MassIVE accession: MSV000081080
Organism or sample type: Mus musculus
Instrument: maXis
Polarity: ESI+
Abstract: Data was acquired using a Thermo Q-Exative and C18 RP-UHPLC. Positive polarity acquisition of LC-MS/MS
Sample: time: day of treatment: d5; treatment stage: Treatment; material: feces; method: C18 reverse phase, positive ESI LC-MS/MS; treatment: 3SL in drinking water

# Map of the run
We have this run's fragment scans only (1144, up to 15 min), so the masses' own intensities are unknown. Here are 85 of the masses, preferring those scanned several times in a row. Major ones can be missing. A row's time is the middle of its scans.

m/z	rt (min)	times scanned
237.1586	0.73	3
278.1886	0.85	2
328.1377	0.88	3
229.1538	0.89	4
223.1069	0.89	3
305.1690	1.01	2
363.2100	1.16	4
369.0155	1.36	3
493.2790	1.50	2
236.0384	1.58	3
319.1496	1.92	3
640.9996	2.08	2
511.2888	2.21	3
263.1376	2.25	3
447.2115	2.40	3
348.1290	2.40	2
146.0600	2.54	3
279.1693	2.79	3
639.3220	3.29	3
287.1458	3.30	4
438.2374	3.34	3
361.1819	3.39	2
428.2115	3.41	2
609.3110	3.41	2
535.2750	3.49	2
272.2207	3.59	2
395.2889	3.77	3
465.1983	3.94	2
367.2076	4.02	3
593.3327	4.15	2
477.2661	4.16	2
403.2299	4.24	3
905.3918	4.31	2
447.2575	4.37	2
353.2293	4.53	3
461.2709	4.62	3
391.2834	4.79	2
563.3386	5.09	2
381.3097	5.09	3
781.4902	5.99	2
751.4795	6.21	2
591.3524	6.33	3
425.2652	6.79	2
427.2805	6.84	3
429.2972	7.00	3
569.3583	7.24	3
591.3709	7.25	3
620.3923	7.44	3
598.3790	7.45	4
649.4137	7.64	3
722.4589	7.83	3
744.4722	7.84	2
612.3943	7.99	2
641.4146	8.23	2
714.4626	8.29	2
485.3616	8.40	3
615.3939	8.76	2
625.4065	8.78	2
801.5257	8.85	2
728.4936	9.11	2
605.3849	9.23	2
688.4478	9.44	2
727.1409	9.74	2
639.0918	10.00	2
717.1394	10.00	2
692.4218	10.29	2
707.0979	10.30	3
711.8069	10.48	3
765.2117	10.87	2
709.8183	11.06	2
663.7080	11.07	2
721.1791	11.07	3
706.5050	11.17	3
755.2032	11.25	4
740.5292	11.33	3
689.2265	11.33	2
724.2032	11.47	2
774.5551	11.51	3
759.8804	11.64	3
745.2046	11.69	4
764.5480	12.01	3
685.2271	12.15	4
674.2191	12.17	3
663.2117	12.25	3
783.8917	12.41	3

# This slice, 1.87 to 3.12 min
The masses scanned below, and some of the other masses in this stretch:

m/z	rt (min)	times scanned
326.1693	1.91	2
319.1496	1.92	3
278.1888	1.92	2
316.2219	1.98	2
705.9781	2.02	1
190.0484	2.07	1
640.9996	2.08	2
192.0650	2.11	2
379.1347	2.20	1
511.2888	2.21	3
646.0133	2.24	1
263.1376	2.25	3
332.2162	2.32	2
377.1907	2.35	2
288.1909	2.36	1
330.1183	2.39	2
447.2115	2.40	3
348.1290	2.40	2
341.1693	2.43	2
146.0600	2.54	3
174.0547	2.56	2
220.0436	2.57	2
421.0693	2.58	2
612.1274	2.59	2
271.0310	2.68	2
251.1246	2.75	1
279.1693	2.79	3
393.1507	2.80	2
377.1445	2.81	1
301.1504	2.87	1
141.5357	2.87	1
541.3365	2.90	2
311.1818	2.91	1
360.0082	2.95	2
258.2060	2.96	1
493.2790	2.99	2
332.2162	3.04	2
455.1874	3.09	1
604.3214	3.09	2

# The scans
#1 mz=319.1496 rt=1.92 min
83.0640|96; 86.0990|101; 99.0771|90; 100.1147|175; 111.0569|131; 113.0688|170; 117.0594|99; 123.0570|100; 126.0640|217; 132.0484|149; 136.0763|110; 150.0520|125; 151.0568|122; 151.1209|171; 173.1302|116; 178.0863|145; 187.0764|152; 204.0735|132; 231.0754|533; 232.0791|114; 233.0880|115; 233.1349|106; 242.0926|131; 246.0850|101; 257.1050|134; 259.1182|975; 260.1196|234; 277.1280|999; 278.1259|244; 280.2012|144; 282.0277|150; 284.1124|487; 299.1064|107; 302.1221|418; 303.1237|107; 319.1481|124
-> Tentative composition C14H19N6O3+. This scan alone may not settle the call.
Peaks:
- 319.1481 = precursor
- 302.1221 = C14H16N5O3+
- 284.1124 = C14H14N5O2+
- 278.1259 = C12H16N5O3+
- 277.1280 = C13H17N4O3+
- 259.1182 = C13H15N4O2+
- 242.0926 = C13H12N3O2+
- 231.0754 = C12H11N2O3+
- 178.0863 = C10H12NO2+
- 136.0763 = C8H10NO+

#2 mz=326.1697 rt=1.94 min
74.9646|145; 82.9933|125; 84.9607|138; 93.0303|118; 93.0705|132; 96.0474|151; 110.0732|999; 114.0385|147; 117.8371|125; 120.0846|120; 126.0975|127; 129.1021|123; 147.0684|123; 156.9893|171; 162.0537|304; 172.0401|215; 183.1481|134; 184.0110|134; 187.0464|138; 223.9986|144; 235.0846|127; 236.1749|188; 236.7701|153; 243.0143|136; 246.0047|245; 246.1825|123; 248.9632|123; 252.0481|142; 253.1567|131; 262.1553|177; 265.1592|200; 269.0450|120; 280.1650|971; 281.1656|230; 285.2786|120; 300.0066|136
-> Precursor loses CH2O2 to 280.1650. Low-mass fragments fit 93.0705 C7H9+.

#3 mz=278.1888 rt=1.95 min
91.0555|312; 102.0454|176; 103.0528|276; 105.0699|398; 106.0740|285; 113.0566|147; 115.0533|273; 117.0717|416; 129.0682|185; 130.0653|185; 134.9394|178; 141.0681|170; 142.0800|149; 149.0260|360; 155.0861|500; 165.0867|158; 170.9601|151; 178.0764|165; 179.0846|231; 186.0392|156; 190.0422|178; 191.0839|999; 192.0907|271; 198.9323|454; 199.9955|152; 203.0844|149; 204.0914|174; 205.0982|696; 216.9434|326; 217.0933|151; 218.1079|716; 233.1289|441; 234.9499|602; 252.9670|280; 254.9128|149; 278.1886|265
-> The ion is C20H24N+. Some main peaks are unassigned, so the spectrum may be mixed.

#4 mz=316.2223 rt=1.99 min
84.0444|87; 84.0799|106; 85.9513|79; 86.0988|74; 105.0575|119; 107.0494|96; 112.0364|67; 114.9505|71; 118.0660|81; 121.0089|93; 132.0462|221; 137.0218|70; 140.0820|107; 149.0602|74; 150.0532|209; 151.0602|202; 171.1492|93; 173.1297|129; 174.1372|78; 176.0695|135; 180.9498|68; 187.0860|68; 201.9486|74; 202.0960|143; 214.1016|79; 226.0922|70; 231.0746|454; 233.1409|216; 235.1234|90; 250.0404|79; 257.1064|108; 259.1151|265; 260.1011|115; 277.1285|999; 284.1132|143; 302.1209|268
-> Tentative composition C15H30N3O4+. The call may need more than this one scan. Some main peaks are unassigned, so the spectrum may be mixed.

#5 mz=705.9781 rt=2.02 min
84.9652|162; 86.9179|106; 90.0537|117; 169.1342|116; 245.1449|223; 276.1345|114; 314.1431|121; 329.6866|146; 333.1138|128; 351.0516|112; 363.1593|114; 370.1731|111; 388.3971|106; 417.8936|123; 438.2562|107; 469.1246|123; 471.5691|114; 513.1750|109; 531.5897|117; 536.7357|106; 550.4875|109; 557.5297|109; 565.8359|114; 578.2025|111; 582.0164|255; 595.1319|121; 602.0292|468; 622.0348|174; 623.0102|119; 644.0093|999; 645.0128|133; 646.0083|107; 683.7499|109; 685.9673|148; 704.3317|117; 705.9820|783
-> Precursor loses HF to 685.9673. Low-mass fragments fit 169.1342 C9H17N2O+, 90.0537 C3H8NO2+.

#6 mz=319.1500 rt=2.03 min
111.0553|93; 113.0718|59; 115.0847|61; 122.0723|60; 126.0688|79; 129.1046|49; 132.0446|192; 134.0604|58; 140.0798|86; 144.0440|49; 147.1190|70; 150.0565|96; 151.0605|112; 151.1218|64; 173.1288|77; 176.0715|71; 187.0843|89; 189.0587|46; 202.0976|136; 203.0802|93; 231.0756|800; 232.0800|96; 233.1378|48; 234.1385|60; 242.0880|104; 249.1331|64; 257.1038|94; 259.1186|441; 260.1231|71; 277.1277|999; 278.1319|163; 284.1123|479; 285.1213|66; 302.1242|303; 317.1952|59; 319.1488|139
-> Tentative composition C14H19N6O3+. This scan alone may not settle the call.
Peaks:
- 319.1488 = precursor
- 302.1242 = C14H16N5O3+
- 284.1123 = C14H14N5O2+
- 277.1277 = C13H17N4O3+
- 259.1186 = C13H15N4O2+
- 257.1038 = C13H13N4O2+
- 249.1331 = C12H17N4O2+
- 233.1378 = C12H17N4O+
- 231.0756 = C12H11N2O3+
- 203.0802 = C11H11N2O2+
- 202.0976 = C11H12N3O+
- 151.1218 = C9H15N2+
- 151.0605 = C6H7N4O+
- 144.0440 = C9H6NO+
- 134.0604 = C8H8NO+
- 132.0446 = C8H6NO+
- 113.0718 = C5H9N2O+
- 111.0553 = C5H7N2O+

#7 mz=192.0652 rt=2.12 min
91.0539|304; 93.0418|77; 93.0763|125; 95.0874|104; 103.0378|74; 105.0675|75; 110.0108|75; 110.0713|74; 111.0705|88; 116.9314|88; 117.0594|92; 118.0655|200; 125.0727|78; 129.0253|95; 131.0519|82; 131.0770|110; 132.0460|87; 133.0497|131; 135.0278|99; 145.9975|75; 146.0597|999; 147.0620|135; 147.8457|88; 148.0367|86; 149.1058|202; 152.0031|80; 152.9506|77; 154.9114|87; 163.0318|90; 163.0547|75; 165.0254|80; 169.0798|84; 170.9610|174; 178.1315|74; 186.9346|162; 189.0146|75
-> Likely formula C10H9NO3 ([M+H]+, ion C10H10NO3+).
Peaks:
- 146.0597 = C9H8NO+
- 118.0655 = C8H8N+
- 103.0378 = C4H7O3+
- 91.0539 = C7H7+
Candidates for C10H9NO3 [M+H]+, with the chance of each:
- 0.11 5-hydroxyindole-3-acetic acid, O=C(O)Cc1c[nH]c2ccc(O)cc12
- 0.04 2-(5-hydroxy-1H-indol-2-yl)acetic acid, O=C(O)Cc1cc2cc(O)ccc2[nH]1
- 0.85 something else

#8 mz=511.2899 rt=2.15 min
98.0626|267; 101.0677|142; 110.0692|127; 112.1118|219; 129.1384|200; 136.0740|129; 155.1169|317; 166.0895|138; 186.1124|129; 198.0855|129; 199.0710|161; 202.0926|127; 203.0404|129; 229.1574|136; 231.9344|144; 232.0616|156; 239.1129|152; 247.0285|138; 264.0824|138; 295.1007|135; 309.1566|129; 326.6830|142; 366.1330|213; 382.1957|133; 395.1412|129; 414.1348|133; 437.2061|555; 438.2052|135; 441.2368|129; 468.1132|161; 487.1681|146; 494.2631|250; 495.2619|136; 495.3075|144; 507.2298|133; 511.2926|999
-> Precursor loses NH3 to 494.2631. Low-mass fragments fit 129.1384 C7H17N2+, 112.1118 C7H14N+.

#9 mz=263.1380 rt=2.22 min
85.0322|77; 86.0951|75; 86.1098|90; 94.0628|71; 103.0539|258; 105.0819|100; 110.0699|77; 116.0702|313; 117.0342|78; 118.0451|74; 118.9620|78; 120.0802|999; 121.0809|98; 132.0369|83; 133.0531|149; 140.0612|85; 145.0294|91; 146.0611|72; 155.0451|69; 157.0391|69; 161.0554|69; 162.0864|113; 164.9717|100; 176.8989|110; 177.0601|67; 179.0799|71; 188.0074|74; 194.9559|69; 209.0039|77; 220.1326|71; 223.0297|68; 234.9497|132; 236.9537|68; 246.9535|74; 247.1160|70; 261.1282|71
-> Likely formula C14H18N2O3 ([M+H]+, ion C14H19N2O3+). Class: Carboxylic acids and derivatives.
Peaks:
- 220.1326 = C13H18NO2+
- 179.0799 = C9H11N2O2+
- 155.0451 = C6H7N2O3+
- 120.0802 = C8H10N+
- 117.0342 = C8H5O+
- 116.0702 = C5H10NO2+
- 103.0539 = C8H7+
- 86.0951 = C5H12N+

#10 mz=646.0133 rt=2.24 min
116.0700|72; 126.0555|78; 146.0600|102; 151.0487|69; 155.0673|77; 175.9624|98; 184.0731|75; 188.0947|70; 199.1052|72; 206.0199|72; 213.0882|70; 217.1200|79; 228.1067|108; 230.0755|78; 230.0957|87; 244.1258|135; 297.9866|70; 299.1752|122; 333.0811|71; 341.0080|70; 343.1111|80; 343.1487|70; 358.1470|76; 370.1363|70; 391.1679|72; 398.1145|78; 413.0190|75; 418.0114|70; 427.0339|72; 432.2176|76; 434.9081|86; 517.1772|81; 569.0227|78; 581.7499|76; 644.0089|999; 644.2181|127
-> Low-mass fragments fit 126.0555 C6H8NO2+, 116.0700 C5H10NO2+.

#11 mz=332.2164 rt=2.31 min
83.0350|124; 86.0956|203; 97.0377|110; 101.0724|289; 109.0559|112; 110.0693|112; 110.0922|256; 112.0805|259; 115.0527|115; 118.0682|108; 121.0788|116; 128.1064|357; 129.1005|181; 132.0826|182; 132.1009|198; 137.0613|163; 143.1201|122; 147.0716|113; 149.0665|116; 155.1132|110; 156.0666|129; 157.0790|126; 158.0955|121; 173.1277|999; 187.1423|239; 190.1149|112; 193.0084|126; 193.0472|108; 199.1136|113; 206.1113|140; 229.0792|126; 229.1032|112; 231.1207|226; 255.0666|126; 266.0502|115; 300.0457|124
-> The ion is C15H30N3O5+. This scan alone may not settle the call.

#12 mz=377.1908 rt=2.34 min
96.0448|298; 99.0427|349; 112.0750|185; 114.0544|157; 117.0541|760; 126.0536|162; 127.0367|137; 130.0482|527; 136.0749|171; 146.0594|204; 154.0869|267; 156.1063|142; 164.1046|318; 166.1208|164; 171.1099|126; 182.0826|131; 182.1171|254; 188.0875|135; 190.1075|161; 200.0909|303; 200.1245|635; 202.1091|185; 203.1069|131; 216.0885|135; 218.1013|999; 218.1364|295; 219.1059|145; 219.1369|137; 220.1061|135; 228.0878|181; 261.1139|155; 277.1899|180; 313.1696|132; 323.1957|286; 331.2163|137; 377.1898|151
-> Low-mass fragments fit 154.0869 C8H12NO2+, 117.0541 C5H9O3+, 114.0544 C5H8NO2+, 96.0448 C5H6NO+.

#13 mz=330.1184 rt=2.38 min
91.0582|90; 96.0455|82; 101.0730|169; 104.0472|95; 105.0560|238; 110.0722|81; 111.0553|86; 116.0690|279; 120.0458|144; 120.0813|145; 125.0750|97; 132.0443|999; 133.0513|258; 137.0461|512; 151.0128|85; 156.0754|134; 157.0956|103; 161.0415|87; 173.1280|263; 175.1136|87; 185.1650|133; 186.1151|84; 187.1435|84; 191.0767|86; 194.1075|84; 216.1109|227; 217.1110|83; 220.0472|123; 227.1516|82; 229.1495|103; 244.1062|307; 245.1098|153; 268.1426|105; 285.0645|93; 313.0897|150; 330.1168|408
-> Tentative composition C15H16N5O4+. This scan alone may not settle the call.
Peaks:
- 330.1168 = precursor
- 313.0897 = C15H13N4O4+
- 244.1062 = C13H14N3O2+
- 216.1109 = C12H14N3O+
- 191.0767 = C5H11N4O4+
- 156.0754 = C6H10N3O2+
- 137.0461 = C5H5N4O+
- 133.0513 = C6H5N4+
- 132.0443 = C8H6NO+
- 120.0813 = C8H10N+
- 111.0553 = C5H7N2O+

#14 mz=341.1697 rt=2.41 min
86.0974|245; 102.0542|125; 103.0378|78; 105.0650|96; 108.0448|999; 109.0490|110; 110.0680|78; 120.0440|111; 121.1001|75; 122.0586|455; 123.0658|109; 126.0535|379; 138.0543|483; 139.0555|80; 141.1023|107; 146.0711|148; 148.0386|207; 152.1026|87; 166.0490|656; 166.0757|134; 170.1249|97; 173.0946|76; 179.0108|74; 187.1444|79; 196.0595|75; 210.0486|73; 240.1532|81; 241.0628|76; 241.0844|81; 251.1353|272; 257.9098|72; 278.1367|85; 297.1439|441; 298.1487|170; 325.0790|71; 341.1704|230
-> Low-mass fragments fit 108.0448 C6H6NO+, 105.0650 C3H9N2O2+, 103.0378 C4H7O3+, 102.0542 C4H8NO2+, 86.0974 C5H12N+. Possible markers: 86.0974 (leucine or isoleucine immonium). Formula candidates: C16H25N2O6+, score 0.21.

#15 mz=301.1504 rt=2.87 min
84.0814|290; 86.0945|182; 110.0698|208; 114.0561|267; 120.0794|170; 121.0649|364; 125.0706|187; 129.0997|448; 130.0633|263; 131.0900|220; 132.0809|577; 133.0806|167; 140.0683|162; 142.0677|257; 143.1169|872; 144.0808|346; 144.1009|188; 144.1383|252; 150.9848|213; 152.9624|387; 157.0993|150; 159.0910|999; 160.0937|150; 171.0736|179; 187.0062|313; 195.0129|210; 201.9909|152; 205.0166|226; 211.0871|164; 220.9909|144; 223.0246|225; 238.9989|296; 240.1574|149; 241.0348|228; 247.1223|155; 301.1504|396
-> Likely formula C15H22N2O3 ([M+Na]+, ion C15H22N2NaO3+). This ion alone may not settle the call.
Peaks:
- 301.1504 = precursor
- 171.0736 = C5H12N2NaO3+
- 159.0910 = C10H11N2+
- 144.1383 = C8H18NO+
- 144.1009 = C7H14NO2+
- 144.0808 = C10H10N+
- 143.1169 = C7H15N2O+
- 140.0683 = C5H11NNaO2+
- 132.0809 = C9H10N+
- 125.0706 = C6H9N2O+
- 121.0649 = C8H9O+
- 120.0794 = C8H10N+
- 84.0814 = C5H10N+

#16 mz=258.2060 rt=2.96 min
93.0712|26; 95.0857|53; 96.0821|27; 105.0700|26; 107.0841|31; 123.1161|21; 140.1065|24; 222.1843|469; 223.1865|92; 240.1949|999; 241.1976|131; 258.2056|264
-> Likely formula C14H27NO3 ([M+H]+, ion C14H28NO3+).
Peaks:
- 258.2056 = precursor
- 240.1949 = C14H26NO2+
- 222.1843 = C14H24NO+
- 95.0857 = C7H11+
Candidates for C14H27NO3 [M+H]+, with the chance of each:
- 0.12 CC1NC(CCCCCCCC(=O)O)CCC1O
- 0.88 something else

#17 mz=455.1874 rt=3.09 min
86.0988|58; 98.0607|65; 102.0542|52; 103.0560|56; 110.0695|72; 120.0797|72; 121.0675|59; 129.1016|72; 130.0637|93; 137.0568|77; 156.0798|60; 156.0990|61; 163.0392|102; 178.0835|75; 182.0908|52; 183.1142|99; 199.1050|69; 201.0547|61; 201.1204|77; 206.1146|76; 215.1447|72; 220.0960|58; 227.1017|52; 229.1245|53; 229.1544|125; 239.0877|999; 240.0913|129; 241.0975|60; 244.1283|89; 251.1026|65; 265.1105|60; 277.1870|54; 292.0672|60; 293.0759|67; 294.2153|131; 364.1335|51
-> Low-mass fragments fit 156.0798 C11H10N+, 102.0542 C4H8NO2+, 98.0607 C5H8NO+.

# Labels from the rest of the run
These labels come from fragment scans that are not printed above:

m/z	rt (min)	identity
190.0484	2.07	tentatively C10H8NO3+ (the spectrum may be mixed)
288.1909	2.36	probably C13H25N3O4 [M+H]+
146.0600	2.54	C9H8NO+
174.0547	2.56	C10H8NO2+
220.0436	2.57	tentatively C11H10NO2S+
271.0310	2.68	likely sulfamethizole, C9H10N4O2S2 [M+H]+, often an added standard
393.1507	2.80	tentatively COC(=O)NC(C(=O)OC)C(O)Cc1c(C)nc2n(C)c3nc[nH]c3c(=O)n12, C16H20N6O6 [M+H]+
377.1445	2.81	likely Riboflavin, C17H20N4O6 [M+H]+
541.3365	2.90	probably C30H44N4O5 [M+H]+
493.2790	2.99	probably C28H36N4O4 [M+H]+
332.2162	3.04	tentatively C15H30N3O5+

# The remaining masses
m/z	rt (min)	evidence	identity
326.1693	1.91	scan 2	no label
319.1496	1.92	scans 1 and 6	tentatively C14H19N6O3+
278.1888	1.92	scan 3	probably C20H24N+ (the spectrum may be mixed)
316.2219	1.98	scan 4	tentatively C15H30N3O4+ (the spectrum may be mixed)
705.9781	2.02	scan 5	no label
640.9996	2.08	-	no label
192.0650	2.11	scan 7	probably C10H9NO3 [M+H]+
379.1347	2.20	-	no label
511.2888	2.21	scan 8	no label
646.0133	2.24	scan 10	no label
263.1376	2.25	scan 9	probably C14H18N2O3 [M+H]+
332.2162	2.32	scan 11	probably C15H30N3O5+
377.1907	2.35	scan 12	no label
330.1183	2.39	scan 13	tentatively C15H16N5O4+
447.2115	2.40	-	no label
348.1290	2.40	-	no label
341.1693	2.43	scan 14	no label
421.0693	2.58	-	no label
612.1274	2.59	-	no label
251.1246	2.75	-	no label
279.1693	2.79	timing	probably [M+H]+ of the molecule that gives 301.1504 (C15H22N2O3)
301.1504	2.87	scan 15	probably C15H22N2O3 [M+Na]+
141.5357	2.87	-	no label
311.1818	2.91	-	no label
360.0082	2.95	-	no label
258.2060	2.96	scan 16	probably C14H27NO3 [M+H]+
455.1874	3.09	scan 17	no label
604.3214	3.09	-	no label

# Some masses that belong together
- At 2.87 min, 2 masses probably come from one molecule, C15H22N2O3: 301.1504 [M+Na]+ and 279.1693 [M+H]+.